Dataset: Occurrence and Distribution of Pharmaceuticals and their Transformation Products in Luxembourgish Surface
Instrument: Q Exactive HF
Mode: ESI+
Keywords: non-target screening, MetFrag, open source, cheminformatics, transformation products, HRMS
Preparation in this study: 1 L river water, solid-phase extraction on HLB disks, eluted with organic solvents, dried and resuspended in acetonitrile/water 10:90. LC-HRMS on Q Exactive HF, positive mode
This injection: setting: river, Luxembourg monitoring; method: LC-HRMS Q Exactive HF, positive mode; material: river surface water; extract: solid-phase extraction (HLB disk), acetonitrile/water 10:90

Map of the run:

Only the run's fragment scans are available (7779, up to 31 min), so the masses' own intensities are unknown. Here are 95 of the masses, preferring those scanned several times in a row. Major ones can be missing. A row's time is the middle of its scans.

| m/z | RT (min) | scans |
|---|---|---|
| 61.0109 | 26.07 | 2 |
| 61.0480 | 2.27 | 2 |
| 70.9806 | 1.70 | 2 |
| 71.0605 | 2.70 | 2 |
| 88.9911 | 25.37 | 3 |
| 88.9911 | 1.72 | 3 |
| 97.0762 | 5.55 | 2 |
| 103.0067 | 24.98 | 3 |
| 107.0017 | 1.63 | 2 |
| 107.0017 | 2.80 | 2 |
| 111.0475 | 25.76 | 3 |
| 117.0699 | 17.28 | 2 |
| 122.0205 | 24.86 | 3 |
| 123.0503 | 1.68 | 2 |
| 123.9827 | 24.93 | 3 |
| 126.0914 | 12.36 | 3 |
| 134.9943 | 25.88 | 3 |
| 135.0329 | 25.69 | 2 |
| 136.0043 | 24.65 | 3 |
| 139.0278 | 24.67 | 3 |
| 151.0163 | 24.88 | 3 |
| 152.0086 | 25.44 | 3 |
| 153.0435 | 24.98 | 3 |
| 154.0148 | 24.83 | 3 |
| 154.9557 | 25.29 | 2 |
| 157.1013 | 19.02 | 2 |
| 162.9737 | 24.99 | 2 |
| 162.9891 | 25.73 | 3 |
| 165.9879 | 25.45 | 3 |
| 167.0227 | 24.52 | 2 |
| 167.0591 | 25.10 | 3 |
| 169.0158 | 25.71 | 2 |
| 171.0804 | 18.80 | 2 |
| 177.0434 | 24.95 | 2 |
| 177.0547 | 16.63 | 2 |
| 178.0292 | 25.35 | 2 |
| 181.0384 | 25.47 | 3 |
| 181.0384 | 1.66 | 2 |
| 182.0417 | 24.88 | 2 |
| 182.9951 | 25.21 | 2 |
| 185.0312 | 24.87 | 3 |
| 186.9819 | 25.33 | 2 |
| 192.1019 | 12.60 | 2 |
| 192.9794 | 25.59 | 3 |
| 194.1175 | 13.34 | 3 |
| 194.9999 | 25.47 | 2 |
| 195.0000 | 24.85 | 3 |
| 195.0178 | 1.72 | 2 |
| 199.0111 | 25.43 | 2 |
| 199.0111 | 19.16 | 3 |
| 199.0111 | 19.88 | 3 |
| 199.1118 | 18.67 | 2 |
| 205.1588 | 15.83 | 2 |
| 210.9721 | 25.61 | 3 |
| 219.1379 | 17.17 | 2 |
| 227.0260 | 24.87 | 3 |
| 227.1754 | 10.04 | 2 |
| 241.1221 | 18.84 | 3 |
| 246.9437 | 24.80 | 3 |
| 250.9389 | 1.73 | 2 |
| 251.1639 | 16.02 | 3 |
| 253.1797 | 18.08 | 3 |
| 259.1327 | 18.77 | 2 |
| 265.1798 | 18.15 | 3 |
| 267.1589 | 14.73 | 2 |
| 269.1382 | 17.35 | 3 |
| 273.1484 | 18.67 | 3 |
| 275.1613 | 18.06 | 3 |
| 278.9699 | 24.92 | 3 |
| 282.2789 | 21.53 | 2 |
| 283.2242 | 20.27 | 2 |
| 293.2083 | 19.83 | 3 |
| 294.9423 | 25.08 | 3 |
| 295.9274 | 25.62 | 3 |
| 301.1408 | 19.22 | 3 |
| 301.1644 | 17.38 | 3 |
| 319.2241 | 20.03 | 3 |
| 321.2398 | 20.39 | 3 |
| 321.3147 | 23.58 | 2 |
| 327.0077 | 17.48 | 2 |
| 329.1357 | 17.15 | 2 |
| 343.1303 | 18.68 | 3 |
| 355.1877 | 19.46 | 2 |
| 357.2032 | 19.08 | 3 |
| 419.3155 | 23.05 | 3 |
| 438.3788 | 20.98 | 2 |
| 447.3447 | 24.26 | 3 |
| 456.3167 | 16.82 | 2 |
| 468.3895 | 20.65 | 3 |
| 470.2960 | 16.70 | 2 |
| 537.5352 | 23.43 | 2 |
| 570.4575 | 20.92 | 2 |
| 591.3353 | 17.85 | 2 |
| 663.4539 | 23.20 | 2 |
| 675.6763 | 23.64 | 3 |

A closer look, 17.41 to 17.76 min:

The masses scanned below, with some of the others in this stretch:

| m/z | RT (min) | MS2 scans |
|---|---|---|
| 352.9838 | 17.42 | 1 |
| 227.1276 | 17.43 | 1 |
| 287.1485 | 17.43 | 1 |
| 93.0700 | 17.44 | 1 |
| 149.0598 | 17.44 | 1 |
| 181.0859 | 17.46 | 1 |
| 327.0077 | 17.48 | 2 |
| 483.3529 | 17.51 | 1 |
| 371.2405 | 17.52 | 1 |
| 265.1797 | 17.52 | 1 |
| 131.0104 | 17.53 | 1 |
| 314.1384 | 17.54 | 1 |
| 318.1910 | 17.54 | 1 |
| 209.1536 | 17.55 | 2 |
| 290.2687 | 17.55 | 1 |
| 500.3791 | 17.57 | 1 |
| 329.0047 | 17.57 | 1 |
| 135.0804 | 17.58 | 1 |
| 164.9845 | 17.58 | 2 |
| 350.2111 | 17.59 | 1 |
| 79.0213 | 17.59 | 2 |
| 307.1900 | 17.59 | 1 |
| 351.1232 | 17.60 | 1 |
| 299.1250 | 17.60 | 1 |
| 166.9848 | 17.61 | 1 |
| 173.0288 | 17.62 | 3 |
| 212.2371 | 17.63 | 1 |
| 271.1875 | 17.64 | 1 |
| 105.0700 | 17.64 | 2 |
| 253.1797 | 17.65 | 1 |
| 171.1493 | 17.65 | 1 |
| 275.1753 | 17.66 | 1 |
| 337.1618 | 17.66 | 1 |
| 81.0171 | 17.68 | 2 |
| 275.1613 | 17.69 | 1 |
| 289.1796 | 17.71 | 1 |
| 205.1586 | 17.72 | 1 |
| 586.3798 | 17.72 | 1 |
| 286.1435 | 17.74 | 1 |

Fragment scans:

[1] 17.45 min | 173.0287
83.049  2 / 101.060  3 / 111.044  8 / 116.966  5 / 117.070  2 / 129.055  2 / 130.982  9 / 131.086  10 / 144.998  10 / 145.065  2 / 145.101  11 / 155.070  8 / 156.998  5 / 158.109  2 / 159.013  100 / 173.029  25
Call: Precursor loses C2H4 to 144.998. Small ions: 111.044 C6H7O2+.

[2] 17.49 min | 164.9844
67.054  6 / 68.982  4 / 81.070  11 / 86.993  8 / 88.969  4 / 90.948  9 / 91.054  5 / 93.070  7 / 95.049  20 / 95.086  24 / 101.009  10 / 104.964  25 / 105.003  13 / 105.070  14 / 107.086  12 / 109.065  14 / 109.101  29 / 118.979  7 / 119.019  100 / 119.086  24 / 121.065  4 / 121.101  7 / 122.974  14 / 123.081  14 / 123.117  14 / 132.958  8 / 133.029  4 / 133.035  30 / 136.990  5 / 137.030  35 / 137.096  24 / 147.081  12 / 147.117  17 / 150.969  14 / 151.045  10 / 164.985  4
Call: Precursor loses C2H2O to 122.974, C2H4O2 to 104.964.

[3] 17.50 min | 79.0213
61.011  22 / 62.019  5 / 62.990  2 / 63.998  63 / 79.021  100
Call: [M+H]+ of C2H6OS: Dimethyl sulfoxide, C[S+](C)[O-].
Peak formulas, by exact mass: m/z 61.011 C2H5S+ loss of H2O; m/z 79.021 precursor
Possible structures for C2H6OS [M+H]+ (probability): Dimethyl sulfoxide, C[S+](C)[O-]: 0.90; something else: 0.10

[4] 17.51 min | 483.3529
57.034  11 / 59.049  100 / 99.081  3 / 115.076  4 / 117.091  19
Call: [M+H]+ of PPG (8) (C24H50O9); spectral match. CC(O)COC(C)COC(C)COC(C)COC(C)COC(C)COC(C)COC(C)CO.
Peak formulas, by exact mass: m/z 57.034 C3H5O+; m/z 59.049 C3H7O+; m/z 99.081 C6H11O+; m/z 115.076 C6H11O2+; m/z 117.091 C6H13O2+

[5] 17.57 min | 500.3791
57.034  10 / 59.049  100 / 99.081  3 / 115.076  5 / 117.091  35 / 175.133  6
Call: Elutes with scan 4, and together they fit one molecule, C24H50O9, as [M+H]+ there and [M+NH4]+ here. Likely PPG (8), CC(O)COC(C)COC(C)COC(C)COC(C)COC(C)COC(C)COC(C)CO (C24H50O9, [M+NH4]+).
Peak formulas, by exact mass: m/z 57.034 C3H5O+; m/z 59.049 C3H7O+; m/z 115.076 C6H11O2+; m/z 117.091 C6H13O2+; m/z 175.133 C9H19O3+
Possible structures for C24H50O9 [M+NH4]+ (probability): PPG (8), CC(O)COC(C)COC(C)COC(C)COC(C)COC(C)COC(C)COC(C)CO: 0.72; CC(O)COC(C)COC(C)COC(C)COCC(C)OCC(C)OCC(C)OCC(C)O: 0.06; something else: 0.22

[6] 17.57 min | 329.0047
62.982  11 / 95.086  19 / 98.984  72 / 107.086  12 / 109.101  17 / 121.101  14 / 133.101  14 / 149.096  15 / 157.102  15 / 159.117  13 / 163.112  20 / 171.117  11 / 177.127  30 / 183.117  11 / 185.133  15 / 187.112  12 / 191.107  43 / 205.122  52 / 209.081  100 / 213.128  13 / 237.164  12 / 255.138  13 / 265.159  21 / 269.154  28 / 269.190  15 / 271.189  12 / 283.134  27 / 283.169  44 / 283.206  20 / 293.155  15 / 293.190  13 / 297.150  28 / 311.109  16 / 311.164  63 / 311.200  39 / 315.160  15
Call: Ion formula probably C10H14KN2O4S2+. A better scan would help confirm this.

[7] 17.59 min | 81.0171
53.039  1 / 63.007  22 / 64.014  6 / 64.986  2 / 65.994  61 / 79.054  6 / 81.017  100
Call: Precursor loses H2O to 63.007.

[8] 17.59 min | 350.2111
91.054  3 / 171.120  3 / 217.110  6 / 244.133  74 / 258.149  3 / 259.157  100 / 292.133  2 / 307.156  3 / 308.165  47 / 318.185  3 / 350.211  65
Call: Likely formula C23H27NO2 ([M+H]+, ion C23H28NO2+).
Peak formulas, by exact mass: m/z 244.133 C15H18NO2+; m/z 259.157 C16H21NO2+•; m/z 308.165 C20H22NO2+ loss of C3H6; m/z 350.211 precursor

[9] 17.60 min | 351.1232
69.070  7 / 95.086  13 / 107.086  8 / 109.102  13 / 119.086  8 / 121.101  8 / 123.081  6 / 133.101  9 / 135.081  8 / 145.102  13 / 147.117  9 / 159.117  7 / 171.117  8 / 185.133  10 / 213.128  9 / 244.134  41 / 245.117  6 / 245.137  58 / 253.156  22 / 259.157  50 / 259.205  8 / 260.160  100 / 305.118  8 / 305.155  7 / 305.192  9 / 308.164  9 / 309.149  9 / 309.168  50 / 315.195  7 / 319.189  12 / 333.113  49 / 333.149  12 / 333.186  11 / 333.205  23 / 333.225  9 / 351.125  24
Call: Ion formula probably C21H19O5+. A better scan would help confirm this.

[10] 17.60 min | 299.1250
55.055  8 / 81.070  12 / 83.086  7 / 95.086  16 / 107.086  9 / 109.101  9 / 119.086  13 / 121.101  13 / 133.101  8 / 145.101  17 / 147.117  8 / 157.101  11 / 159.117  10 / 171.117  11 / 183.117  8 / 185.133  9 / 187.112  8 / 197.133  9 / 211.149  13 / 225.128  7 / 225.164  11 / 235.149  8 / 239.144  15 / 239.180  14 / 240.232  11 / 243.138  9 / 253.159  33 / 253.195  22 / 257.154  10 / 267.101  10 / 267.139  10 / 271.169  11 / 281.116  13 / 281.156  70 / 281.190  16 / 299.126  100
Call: Ion formula C16H20NaO4+; adduct and structure open. Another ion of the same compound would help confirm this.

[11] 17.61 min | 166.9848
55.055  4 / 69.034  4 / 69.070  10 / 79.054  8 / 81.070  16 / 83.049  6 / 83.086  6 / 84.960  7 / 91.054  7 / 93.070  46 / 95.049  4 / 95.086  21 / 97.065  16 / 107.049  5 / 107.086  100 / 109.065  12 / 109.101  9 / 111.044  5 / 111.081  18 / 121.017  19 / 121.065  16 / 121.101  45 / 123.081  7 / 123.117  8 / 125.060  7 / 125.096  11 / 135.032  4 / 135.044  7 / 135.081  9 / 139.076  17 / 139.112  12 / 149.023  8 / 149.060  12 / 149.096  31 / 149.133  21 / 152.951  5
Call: Reads as inorganic or metal-containing ion. A better scan would help confirm this.

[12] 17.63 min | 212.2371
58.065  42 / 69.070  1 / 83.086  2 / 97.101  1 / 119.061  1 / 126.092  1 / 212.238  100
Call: Ion formula C14H30N+; adduct and structure open.
Peak formulas, by exact mass: m/z 58.065 C3H8N+; m/z 212.238 precursor

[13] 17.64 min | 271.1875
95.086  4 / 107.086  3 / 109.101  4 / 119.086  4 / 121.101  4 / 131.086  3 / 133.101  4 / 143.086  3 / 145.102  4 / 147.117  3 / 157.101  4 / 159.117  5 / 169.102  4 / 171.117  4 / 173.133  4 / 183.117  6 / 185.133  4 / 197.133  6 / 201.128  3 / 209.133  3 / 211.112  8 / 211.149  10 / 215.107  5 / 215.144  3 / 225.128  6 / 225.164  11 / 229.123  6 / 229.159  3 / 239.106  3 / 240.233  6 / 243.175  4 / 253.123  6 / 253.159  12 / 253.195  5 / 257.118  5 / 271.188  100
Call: No annotation.

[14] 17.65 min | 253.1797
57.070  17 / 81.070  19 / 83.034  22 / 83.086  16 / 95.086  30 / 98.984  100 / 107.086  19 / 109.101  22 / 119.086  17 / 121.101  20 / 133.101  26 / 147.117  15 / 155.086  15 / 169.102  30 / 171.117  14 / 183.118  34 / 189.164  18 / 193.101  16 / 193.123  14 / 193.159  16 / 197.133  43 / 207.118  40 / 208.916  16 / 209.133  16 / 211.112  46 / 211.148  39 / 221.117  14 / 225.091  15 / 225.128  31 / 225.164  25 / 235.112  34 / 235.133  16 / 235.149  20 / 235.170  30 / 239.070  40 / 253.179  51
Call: Ion formula C15H25O3+; adduct and structure open. A better scan would help confirm this.

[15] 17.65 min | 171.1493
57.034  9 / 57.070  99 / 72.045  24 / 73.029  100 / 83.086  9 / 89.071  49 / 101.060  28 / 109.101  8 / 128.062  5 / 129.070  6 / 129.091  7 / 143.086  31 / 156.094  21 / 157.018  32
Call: Ion formula C9H19N2O+; adduct and structure open.

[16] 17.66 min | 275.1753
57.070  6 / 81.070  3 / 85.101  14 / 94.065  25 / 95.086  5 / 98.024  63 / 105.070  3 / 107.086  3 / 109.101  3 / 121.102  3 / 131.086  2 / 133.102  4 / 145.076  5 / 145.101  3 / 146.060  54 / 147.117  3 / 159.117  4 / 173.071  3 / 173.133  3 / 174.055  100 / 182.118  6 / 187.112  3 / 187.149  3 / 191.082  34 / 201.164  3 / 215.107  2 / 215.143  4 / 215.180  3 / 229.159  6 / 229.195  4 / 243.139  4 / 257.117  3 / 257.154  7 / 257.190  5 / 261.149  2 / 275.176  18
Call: Likely formula C16H22N2O2 ([M+H]+, ion C16H23N2O2+).
Peak formulas, by exact mass: m/z 57.070 C4H9+; m/z 85.101 C6H13+; m/z 94.065 C6H8N+; m/z 95.086 C7H11+; m/z 98.024 C4H4NO2+; m/z 145.076 C9H9N2+; m/z 146.060 C9H8NO+; m/z 174.055 C10H8NO2+; m/z 182.118 C10H16NO2+ loss of C6H7N; m/z 191.082 C10H11N2O2+ loss of C6H12; m/z 215.143 C15H19O+ loss of CH4N2O; m/z 275.176 precursor

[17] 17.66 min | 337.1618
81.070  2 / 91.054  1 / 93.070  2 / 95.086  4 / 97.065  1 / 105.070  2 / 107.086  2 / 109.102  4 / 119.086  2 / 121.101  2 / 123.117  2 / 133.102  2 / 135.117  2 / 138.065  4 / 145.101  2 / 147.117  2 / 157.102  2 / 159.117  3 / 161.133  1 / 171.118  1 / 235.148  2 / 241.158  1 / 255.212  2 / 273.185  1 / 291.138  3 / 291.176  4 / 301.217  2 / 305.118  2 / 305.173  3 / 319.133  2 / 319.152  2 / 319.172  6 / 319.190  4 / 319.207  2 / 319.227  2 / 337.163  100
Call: Ion formula probably C16H26NaO6+. Another ion of the same compound would help confirm this.
Peak formulas, by exact mass: m/z 81.070 C6H9+; m/z 91.054 C7H7+; m/z 93.070 C7H9+; m/z 95.086 C7H11+; m/z 97.065 C6H9O+; m/z 105.070 C8H9+; m/z 107.086 C8H11+; m/z 109.102 C8H13+; m/z 119.086 C9H11+; m/z 121.101 C9H13+; m/z 123.117 C9H15+; m/z 133.102 C10H13+; m/z 135.117 C10H15+; m/z 145.101 C11H13+; m/z 147.117 C11H15+; m/z 157.102 C12H13+; m/z 159.117 C12H15+; m/z 161.133 C12H17+; m/z 171.118 C13H15+; m/z 319.152 C16H24NaO5+ loss of H2O; m/z 337.163 precursor

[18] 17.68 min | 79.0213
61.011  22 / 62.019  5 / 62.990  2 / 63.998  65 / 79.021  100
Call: [M+H]+ of C2H6OS: Dimethyl sulfoxide, C[S+](C)[O-].
Peak formulas, by exact mass: m/z 61.011 C2H5S+ loss of H2O; m/z 79.021 precursor
Possible structures for C2H6OS [M+H]+ (probability): Dimethyl sulfoxide, C[S+](C)[O-]: 0.90; something else: 0.10

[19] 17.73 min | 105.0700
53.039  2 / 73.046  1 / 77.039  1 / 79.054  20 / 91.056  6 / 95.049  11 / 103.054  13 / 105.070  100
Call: Ion formula C8H9+; adduct and structure open.

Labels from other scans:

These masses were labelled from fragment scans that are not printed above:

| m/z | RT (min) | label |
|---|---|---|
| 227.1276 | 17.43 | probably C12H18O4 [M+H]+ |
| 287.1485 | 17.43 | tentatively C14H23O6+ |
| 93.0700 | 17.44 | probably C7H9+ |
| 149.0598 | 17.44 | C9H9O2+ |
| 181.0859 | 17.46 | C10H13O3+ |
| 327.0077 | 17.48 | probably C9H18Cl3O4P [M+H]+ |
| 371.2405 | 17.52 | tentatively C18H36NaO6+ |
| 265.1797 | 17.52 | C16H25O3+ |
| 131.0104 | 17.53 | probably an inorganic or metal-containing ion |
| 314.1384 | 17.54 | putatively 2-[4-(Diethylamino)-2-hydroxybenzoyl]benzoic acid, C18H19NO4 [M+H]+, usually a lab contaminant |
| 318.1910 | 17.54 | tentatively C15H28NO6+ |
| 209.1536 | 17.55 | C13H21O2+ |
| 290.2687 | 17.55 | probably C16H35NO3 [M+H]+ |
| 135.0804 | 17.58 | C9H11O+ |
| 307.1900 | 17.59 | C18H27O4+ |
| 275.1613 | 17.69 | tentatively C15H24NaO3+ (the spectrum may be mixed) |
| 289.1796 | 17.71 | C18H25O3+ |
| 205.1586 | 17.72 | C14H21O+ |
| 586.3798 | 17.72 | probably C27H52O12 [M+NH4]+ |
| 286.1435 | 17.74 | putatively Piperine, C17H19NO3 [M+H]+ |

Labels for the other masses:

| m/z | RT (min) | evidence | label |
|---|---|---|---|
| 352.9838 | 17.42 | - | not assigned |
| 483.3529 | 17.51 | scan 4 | putatively PPG (8), C24H50O9 [M+H]+, usually a lab contaminant |
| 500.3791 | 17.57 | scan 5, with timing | probably [M+NH4]+ of the molecule that gives 483.3529 (putatively PPG (8)), usually a lab contaminant |
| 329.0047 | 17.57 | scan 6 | tentatively C10H14KN2O4S2+ |
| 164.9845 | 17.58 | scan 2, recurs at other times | not assigned (perhaps background, or a peak's tail) |
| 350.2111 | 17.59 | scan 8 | probably C23H27NO2 [M+H]+ |
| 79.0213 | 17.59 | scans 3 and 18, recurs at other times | Dimethyl sulfoxide, C2H6OS [M+H]+, usually a lab contaminant (perhaps background, or a peak's tail) |
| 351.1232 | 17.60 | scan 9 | tentatively C21H19O5+ |
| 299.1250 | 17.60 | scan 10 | probably C16H20NaO4+ |
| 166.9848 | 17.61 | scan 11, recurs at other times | probably an inorganic or metal-containing ion (perhaps background, or a peak's tail) |
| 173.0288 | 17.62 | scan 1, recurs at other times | not assigned (perhaps background, or a peak's tail) |
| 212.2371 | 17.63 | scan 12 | C14H30N+ |
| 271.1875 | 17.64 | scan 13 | not assigned |
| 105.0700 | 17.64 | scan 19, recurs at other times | probably C8H9+ (perhaps background, or a peak's tail) |
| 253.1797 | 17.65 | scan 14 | probably C15H25O3+ |
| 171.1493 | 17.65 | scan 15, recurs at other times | probably C9H19N2O+ (perhaps background, or a peak's tail) |
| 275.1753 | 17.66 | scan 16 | probably C16H22N2O2 [M+H]+ |
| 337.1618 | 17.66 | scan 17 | tentatively C16H26NaO6+ |
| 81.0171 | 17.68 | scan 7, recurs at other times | not assigned (perhaps background, or a peak's tail) |

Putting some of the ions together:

- At 17.51 min, 2 masses probably come from one molecule, putatively PPG (8) (C24H50O9), usually a lab contaminant: 483.3529 [M+H]+ and 500.3791 [M+NH4]+.